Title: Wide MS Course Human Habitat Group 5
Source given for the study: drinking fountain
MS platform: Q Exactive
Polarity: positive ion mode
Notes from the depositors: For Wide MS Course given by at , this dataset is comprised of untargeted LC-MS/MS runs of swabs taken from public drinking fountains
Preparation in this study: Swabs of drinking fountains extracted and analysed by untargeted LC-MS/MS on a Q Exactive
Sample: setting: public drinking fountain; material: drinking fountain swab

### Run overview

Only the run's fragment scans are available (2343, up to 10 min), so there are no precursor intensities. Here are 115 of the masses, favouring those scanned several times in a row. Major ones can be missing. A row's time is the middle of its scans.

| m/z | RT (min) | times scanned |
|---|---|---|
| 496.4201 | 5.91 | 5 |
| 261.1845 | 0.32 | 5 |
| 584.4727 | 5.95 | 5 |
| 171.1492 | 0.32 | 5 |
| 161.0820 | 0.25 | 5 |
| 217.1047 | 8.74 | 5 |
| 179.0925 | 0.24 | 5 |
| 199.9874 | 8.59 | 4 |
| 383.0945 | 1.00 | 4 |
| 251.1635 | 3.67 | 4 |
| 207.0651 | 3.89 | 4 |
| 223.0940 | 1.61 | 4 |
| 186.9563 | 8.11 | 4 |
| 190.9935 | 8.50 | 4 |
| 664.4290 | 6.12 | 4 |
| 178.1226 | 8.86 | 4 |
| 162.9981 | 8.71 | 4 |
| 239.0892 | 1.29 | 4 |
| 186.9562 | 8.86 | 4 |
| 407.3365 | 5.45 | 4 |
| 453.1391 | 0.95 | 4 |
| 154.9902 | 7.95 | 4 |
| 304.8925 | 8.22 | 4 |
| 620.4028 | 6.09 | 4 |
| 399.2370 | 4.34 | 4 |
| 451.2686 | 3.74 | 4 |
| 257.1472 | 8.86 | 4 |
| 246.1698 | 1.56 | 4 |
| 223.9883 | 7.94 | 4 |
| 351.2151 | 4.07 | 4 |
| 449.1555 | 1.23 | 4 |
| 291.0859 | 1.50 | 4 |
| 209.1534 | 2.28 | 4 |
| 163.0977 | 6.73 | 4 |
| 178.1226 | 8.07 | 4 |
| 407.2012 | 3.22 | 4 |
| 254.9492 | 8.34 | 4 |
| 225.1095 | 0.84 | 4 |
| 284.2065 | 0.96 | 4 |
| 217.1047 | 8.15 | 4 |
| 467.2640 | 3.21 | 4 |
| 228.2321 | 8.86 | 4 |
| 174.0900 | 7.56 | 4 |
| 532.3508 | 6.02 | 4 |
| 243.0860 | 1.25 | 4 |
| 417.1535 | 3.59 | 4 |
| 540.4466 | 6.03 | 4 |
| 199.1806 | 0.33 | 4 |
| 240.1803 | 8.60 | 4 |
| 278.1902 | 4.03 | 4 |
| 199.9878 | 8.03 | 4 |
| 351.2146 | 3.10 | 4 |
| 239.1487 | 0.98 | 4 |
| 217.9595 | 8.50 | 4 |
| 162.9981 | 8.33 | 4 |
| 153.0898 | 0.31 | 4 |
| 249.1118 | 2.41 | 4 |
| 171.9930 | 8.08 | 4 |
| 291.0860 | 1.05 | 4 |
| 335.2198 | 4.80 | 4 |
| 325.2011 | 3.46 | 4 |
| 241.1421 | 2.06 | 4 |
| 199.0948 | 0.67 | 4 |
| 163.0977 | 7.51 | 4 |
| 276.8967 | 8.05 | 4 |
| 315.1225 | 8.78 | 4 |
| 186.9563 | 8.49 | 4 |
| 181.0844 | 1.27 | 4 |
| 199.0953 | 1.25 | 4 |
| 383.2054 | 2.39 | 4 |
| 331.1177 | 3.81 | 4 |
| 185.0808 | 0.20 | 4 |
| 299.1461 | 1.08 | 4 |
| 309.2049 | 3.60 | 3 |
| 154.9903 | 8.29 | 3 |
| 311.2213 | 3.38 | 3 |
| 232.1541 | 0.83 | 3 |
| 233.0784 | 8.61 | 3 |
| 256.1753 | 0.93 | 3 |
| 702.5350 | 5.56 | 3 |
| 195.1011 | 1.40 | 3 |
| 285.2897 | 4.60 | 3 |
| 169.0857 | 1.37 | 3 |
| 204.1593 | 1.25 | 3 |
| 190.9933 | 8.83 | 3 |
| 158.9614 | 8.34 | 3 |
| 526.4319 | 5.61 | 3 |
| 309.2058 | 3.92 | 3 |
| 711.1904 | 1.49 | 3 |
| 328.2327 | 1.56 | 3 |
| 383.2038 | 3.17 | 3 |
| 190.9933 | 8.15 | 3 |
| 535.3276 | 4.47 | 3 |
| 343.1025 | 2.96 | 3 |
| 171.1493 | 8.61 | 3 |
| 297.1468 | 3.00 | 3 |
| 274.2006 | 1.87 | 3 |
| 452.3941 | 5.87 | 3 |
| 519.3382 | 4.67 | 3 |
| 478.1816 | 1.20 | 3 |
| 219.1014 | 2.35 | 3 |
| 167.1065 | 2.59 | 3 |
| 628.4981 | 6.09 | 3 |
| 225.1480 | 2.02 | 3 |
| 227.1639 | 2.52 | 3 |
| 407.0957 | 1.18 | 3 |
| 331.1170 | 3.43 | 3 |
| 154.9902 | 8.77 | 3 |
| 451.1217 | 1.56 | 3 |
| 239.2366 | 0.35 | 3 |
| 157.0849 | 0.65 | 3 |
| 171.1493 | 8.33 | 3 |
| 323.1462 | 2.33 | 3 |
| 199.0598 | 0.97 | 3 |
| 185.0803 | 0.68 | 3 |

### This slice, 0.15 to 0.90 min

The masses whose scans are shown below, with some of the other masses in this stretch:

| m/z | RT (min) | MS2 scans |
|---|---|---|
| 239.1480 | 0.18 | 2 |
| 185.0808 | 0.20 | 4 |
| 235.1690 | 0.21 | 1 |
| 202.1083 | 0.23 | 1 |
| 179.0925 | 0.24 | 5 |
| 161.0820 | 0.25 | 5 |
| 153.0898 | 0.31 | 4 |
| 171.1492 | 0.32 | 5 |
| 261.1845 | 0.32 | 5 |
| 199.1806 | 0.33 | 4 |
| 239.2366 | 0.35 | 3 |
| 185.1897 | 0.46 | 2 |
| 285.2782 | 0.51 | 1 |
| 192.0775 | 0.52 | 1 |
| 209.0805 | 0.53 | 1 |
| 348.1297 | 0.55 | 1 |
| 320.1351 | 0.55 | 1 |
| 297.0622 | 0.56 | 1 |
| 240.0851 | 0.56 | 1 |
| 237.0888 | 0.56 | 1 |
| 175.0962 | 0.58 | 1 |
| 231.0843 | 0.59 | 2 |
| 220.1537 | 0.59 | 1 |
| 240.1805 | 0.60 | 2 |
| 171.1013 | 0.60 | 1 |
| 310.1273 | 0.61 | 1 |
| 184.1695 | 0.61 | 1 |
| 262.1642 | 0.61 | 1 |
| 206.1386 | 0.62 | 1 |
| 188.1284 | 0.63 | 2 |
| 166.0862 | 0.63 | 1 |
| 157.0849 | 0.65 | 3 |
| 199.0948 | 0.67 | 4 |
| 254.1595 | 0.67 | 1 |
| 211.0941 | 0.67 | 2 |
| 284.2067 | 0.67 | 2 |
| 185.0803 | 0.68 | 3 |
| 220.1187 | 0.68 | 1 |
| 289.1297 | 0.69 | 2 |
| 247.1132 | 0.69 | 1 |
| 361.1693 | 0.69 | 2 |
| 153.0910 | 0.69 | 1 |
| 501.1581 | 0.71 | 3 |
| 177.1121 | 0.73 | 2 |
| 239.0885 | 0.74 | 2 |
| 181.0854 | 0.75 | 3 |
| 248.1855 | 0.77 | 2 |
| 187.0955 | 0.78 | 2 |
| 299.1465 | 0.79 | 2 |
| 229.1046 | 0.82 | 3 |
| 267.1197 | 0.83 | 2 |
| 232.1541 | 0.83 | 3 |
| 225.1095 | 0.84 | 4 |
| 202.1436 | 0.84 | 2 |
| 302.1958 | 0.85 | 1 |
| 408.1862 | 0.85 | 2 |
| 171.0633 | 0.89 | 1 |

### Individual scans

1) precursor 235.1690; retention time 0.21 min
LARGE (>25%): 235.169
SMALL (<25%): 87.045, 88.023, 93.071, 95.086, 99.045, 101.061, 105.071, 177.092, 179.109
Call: Best ion formula, uncertain: C15H23O2+.

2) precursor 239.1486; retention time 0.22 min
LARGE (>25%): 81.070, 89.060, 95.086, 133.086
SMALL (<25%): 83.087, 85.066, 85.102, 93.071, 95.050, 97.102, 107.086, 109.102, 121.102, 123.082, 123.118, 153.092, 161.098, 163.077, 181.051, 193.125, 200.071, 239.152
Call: Likely pentaethylene glycol, OCCOCCOCCOCCOCCO (C10H22O6, [M+H]+). (p = 0.75). Class: Organooxygen compounds.
Peak formulas, by exact mass: 81.070 C6H9+; 85.066 C5H9O+; 89.060 C4H9O2+ (*CCOCCO); 95.086 C7H11+; 97.102 C7H13+; 107.086 C8H11+; 121.102 C9H13+; 133.086 C6H13O3+ (*CCOCCOCCO); 239.152 C10H23O6+ (precursor)
Structure candidates for C10H22O6 [M+H]+, most likely first: 0.75 pentaethylene glycol, OCCOCCOCCOCCOCCO; 0.25 not listed

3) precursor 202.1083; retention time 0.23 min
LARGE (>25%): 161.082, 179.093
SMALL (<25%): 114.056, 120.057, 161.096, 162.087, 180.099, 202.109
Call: Composition C10H12N5+; not identified further. (p = 0.99).
Peak formulas, by exact mass: 161.082 C8H9N4+ (loss of C2H3N); 202.109 C10H12N5+ (precursor)

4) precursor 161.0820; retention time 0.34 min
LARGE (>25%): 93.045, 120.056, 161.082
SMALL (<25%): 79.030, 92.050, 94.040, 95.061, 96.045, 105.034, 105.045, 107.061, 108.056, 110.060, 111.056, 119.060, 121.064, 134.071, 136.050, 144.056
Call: Composition C8H9N4+; not identified further. (p = 0.97).
Peak formulas, by exact mass: 79.030 C4H3N2+ (loss of C4H6N2); 92.050 C6H6N+ (loss of C2H3N3); 93.045 C5H5N2+ (loss of C3H4N2); 94.040 C4H4N3+ (loss of C4H5N); 95.061 C5H7N2+ (loss of C3H2N2); 107.061 C6H7N2+ (loss of C2H2N2); 108.056 C5H6N3+ (loss of C3H3N); 119.060 C7H7N2+ (loss of CH2N2); 120.056 C6H6N3+ (loss of C2H3N); 121.064 C6H7N3+•; 134.071 C7H8N3+ (loss of HCN); 161.082 C8H9N4+ (precursor)

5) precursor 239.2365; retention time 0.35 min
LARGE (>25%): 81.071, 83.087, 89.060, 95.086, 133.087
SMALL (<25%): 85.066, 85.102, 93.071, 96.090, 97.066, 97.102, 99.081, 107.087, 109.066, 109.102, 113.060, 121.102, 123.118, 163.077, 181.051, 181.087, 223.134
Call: Best ion formula, uncertain: C16H31O+. A better scan would help confirm this.

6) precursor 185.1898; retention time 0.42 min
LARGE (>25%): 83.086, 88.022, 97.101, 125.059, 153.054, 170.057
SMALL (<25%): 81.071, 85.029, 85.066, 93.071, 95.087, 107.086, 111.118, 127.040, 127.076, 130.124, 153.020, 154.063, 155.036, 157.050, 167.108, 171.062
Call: C12H25O+; most likely C12H24O as [M+H]+. No structure assigned. Some main peaks are unassigned, so the spectrum may be mixed.

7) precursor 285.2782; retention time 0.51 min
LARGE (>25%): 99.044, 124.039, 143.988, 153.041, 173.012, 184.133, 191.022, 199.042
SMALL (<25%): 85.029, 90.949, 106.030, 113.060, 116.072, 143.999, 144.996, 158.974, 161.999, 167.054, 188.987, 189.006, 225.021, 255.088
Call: Small ions: 85.029 C4H5O2+. No confident formula. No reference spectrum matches.

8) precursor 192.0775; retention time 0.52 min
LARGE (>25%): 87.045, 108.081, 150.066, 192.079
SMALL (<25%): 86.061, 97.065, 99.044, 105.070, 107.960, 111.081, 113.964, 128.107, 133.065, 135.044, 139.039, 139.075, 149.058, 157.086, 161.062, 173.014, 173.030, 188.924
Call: Mass differences fit C2H2O to 150.066. Small ions: 157.086 C8H13O3+, 139.039 C7H7O3+, 128.107 C7H14NO+, 111.081 C7H11O+, 108.081 C7H10N+, 99.044 C5H7O2+, 97.065 C6H9O+, 87.045 C4H7O2+, 86.061 C4H8NO+. No confident formula. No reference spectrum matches.

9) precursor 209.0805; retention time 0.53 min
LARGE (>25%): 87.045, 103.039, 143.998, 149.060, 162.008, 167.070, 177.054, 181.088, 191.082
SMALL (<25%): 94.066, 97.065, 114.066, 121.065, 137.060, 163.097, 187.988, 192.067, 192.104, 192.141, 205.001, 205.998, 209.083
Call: Composition C11H13O4+; not identified further. (p = 1.00).
Peak formulas, by exact mass: 87.045 C4H7O2+; 97.065 C6H9O+; 103.039 C4H7O3+; 121.065 C8H9O+ (loss of C3H4O3); 137.060 C8H9O2+ (loss of C3H4O2); 149.060 C9H9O2+ (loss of C2H4O2); 167.070 C9H11O3+ (loss of C2H2O); 177.054 C10H9O3+ (loss of CH4O); 209.083 C11H13O4+ (precursor)

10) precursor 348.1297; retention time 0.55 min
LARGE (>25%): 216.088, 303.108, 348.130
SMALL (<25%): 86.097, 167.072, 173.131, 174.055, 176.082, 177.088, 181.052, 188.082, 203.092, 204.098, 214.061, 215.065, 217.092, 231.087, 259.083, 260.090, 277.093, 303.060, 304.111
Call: [M+H]+ of C15H17N5O5: Kinetin Riboside, OCC1OC(n2cnc3c(NCc4ccco4)ncnc32)C(O)C1O, or an isomer much like it. (p = 0.92).
Peak formulas, by exact mass: 86.097 C5H12N+; 176.082 C9H10N3O+; 188.082 C10H10N3O+; 203.092 C10H11N4O+; 214.061 C11H8N3O2+; 216.088 C10H10N5O+; 231.087 C11H11N4O2+; 259.083 C12H11N4O3+ (loss of C3H7NO2); 277.093 C12H13N4O4+ (loss of C3H5NO); 303.108 C14H15N4O4+ (loss of CH3NO); 348.130 C15H18N5O5+ (precursor)
Structure candidates for C15H17N5O5 [M+H]+, most likely first: 0.48 Kinetin Riboside, OCC1OC(n2cnc3c(NCc4ccco4)ncnc32)C(O)C1O; 0.06 CC#Cc1nc(N)c2c(C(N)=O)cn(C3OC(CO)C(O)C3O)c2n1; 0.46 not listed

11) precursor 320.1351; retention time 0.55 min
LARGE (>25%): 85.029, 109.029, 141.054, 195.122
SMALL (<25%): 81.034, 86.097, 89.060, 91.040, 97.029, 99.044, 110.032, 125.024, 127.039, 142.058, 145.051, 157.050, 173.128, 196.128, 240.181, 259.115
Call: C13H22NO8+; most likely C13H18O8 as [M+NH4]+. No structure assigned. (p = 0.97). Class: Organooxygen compounds.
Peak formulas, by exact mass: 81.034 C5H5O+; 85.029 C4H5O2+; 89.060 C4H9O2+; 97.029 C5H5O2+; 109.029 C6H5O2+; 125.024 C6H5O3+; 127.039 C6H7O3+; 141.054 C7H9O3+; 157.050 C7H9O4+; 195.122 C8H19O5+
Structure candidates for C13H18O8 [M+NH4]+, most likely first: 0.26 Methoxybenzenediol + O-Hex, COc1cc(O)ccc1OC1OC(CO)C(O)C(O)C1O; 0.13 COc1cc(O)cc(OC2OC(CO)C(O)C(O)C2O)c1; 0.12 Tachioside, COc1cc(OC2OC(CO)C(O)C(O)C2O)ccc1O; 0.07 COc1ccc(O)c(OC2OC(CO)C(O)C(O)C2O)c1; 0.06 COc1c(O)cccc1OC1OC(CO)C(O)C(O)C1O; 0.36 not listed

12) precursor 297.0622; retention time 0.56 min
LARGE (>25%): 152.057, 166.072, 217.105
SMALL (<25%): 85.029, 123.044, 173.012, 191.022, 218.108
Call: Mass differences fit SO3 to 217.105. Small ions: 166.072 C6H8N5O+, 123.044 C7H7O2+. No confident formula. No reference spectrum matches.

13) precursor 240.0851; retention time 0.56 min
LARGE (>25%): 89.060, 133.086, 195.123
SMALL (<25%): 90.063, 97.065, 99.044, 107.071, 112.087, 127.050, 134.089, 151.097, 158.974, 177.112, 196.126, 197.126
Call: Small ions: 133.086 C6H13O3+, 97.065 C6H9O+, 89.060 C4H9O2+. Often a marker: 133.086 (polyethylene glycol unit), 89.060 (polyethylene glycol unit); isomers are possible. No confident formula. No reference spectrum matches.

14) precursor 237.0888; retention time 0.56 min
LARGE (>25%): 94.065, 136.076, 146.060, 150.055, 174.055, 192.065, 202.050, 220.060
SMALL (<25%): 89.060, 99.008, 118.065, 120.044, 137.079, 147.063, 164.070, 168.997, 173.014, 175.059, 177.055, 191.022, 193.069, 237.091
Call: Likely calcium adduct ion: CaC7H19NO5+. (p = 0.56)

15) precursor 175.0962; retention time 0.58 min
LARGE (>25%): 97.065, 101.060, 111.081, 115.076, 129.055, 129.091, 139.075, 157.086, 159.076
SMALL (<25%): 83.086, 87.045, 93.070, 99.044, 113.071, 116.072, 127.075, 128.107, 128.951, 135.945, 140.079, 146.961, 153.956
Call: C8H15O4+; most likely C8H14O4 as [M+H]+. No structure assigned. (p = 0.95).
Peak formulas, by exact mass: 83.086 C6H11+ (loss of C2H4O4); 87.045 C4H7O2+ (loss of C4H8O2); 93.070 C7H9+; 97.065 C6H9O+ (loss of C2H6O3); 99.044 C5H7O2+ (loss of C3H8O2); 101.060 C5H9O2+ (loss of C3H6O2); 111.081 C7H11O+ (loss of CH2O2 + H2O); 115.076 C6H11O2+ (loss of C2H4O2); 127.075 C7H11O2+ (loss of CH4O2); 129.055 C6H9O3+ (loss of C2H6O); 129.091 C7H13O2+ (loss of CH2O2); 139.075 C8H11O2+ (loss of 2 H2O); 157.086 C8H13O3+ (loss of H2O)

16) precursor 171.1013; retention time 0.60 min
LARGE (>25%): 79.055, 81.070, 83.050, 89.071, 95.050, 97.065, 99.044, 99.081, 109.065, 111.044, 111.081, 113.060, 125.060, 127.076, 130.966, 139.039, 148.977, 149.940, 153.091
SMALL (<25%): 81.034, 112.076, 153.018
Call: C9H15O3+; most likely C9H14O3 as [M+H]+. No structure assigned. (p = 0.97).
Peak formulas, by exact mass: 79.055 C6H7+ (loss of C3H8O3); 81.034 C5H5O+ (loss of C4H10O2); 81.070 C6H9+ (loss of C3H6O3); 83.050 C5H7O+ (loss of C4H8O2); 95.050 C6H7O+ (loss of C3H8O2); 97.065 C6H9O+ (loss of C3H6O2); 99.044 C5H7O2+ (loss of C4H8O); 99.081 C6H11O+ (loss of C3H4O2); 109.065 C7H9O+ (loss of C2H6O2); 111.044 C6H7O2+ (loss of C3H8O); 111.081 C7H11O+ (loss of C2H4O2); 113.060 C6H9O2+ (loss of C3H6O); 125.060 C7H9O2+ (loss of C2H6O); 127.076 C7H11O2+ (loss of C2H4O); 153.091 C9H13O2+ (loss of H2O)

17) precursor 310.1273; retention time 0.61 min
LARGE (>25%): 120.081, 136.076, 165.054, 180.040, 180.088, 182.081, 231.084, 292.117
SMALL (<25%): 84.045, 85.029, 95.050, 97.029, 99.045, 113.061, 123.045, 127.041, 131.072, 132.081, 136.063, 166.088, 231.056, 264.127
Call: Best ion formula, uncertain: C15H20NO6+. A better scan would help confirm this.

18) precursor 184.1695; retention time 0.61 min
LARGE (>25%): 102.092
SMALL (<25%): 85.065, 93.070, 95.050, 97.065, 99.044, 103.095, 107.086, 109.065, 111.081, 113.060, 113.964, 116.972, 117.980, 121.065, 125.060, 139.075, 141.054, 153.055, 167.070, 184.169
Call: C11H22NO+; most likely C11H21NO as [M+H]+. No structure assigned. (p = 0.75).
Peak formulas, by exact mass: 85.065 C5H9O+ (loss of C6H13N); 95.050 C6H7O+; 97.065 C6H9O+ (loss of C5H13N); 102.092 C5H12NO+ (loss of C6H10); 111.081 C7H11O+ (loss of C4H11N); 184.169 C11H22NO+ (precursor)

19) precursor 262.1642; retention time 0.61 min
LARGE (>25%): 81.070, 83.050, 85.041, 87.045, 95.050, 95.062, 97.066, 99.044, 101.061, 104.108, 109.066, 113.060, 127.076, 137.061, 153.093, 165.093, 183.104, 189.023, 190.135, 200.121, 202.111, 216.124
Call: Best ion formula, uncertain: C12H24NO5+. A better scan would help confirm this.

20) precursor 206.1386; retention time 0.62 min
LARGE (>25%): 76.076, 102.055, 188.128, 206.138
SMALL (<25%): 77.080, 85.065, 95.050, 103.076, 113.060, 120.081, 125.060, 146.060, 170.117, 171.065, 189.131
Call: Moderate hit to Dexpanthenol, CC(C)(CO)C(O)C(=O)NCCCO; C9H19NO4 as [M+H]+. The formula is firmer than the structure. (Fatty Acyls).
Peak formulas, by exact mass: 76.076 C3H10NO+; 85.065 C5H9O+; 95.050 C6H7O+; 102.055 C4H8NO2+; 103.076 C5H11O2+; 113.060 C6H9O2+; 170.117 C9H16NO2+ (loss of 2 H2O); 188.128 C9H18NO3+ (loss of H2O); 206.138 C9H20NO4+ (precursor)

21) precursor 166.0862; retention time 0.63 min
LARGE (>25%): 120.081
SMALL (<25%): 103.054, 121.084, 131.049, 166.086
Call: Composition C9H12NO2+; not identified further. (p = 1.00). Class: Carboxylic acids and derivatives.
Peak formulas, by exact mass: 120.081 C8H10N+ (loss of CH2O2); 166.086 C9H12NO2+ (precursor)

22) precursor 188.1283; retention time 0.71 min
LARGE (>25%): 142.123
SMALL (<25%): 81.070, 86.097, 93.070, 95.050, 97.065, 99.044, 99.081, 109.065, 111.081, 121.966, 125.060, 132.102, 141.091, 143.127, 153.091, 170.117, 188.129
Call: Composition C9H18NO3+; not identified further. (p = 1.00). Class: Carboxylic acids and derivatives.
Peak formulas, by exact mass: 81.070 C6H9+; 86.097 C5H12N+; 95.050 C6H7O+; 99.081 C6H11O+ (loss of C3H7NO2); 109.065 C7H9O+; 111.081 C7H11O+ (loss of C2H7NO2); 125.060 C7H9O2+; 132.102 C6H14NO2+ (loss of C3H4O); 141.091 C8H13O2+ (loss of CH5NO); 142.123 C8H16NO+ (loss of CH2O2); 153.091 C9H13O2+ (loss of H2O + NH3); 188.129 C9H18NO3+ (precursor)

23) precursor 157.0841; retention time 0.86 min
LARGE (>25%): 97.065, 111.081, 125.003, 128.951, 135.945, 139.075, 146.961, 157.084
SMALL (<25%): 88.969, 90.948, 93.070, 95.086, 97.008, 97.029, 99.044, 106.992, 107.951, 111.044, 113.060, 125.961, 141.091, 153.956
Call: This mass peaks at the same time as that of scan 15, and together they fit one molecule, C8H14O4, as [M+H]+ there and [M+H-H2O]+ here. From this scan alone: Best ion formula, uncertain: C6H14NaO3+. The call may need more than this one scan. Some main peaks are unassigned, so the spectrum may be mixed.

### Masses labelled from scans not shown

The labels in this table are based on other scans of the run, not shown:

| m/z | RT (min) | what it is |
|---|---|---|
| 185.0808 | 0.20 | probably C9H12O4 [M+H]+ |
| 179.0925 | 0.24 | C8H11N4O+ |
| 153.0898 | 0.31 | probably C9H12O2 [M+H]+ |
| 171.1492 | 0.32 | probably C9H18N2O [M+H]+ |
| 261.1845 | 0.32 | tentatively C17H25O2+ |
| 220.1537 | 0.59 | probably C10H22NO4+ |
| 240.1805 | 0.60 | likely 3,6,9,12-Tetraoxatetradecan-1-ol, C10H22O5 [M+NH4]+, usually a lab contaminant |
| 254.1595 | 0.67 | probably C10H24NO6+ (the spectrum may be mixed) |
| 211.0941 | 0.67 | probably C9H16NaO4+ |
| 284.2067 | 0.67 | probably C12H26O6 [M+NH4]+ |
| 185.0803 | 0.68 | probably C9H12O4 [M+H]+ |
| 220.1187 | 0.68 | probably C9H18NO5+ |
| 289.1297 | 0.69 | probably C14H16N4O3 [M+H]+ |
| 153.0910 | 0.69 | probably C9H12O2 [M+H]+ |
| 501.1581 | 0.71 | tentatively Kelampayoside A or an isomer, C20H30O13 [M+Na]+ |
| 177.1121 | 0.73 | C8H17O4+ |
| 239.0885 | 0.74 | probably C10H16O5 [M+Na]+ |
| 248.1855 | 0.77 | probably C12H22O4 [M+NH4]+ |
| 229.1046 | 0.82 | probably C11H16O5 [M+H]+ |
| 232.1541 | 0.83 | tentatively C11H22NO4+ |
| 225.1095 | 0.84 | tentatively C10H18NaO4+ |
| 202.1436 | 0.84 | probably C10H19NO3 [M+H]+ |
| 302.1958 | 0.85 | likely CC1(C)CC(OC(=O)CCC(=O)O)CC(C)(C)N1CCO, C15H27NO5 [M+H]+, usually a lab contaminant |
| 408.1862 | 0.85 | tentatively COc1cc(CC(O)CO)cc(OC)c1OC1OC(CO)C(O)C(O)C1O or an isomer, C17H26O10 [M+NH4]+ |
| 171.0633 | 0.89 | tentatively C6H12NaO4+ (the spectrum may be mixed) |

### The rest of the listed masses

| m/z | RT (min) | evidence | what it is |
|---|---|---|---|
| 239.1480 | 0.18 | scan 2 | likely pentaethylene glycol, C10H22O6 [M+H]+, usually a lab contaminant |
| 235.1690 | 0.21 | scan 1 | tentatively C15H23O2+ |
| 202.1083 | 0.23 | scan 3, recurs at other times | C10H12N5+ (perhaps background, or a peak's tail) |
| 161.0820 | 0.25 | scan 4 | C8H9N4+ |
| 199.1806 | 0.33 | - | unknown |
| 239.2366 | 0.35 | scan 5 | tentatively C16H31O+ |
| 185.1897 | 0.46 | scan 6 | probably C12H24O [M+H]+ (the spectrum may be mixed) |
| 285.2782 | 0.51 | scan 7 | unknown |
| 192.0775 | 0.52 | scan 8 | unknown |
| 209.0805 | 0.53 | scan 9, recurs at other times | C11H13O4+ (perhaps background, or a peak's tail) |
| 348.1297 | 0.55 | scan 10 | Kinetin Riboside or an isomer, C15H17N5O5 [M+H]+ |
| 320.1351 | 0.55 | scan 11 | probably C13H18O8 [M+NH4]+ |
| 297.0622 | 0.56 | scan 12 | unknown |
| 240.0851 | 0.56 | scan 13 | unknown |
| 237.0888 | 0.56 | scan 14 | probably a calcium adduct ion |
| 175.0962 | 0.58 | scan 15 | probably C8H14O4 [M+H]+ |
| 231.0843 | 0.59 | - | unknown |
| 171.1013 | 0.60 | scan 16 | probably C9H14O3 [M+H]+ |
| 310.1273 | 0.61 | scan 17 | tentatively C15H20NO6+ |
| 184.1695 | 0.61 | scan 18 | probably C11H21NO [M+H]+ |
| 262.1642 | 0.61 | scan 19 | tentatively C12H24NO5+ |
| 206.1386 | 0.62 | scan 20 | tentatively Dexpanthenol or an isomer, C9H19NO4 [M+H]+ |
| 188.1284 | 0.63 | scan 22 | C9H18NO3+ |
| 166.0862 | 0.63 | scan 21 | C9H12NO2+ |
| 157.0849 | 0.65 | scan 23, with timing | tentatively C6H14NaO3+ (the spectrum may be mixed), though it may just be [M+H-H2O]+ of the molecule that gives 175.0962 (C8H14O4) |
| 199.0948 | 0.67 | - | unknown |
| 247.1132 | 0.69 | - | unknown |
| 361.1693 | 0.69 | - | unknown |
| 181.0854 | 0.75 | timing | probably [M+H-2H2O]+ of the molecule that gives 239.0885 (C10H16O5) |
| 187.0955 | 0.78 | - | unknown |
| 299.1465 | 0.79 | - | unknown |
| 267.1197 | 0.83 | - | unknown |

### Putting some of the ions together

- At 0.74 min, 2 masses probably come from one molecule, C10H16O5: 239.0885 [M+Na]+ and 181.0854 [M+H-2H2O]+.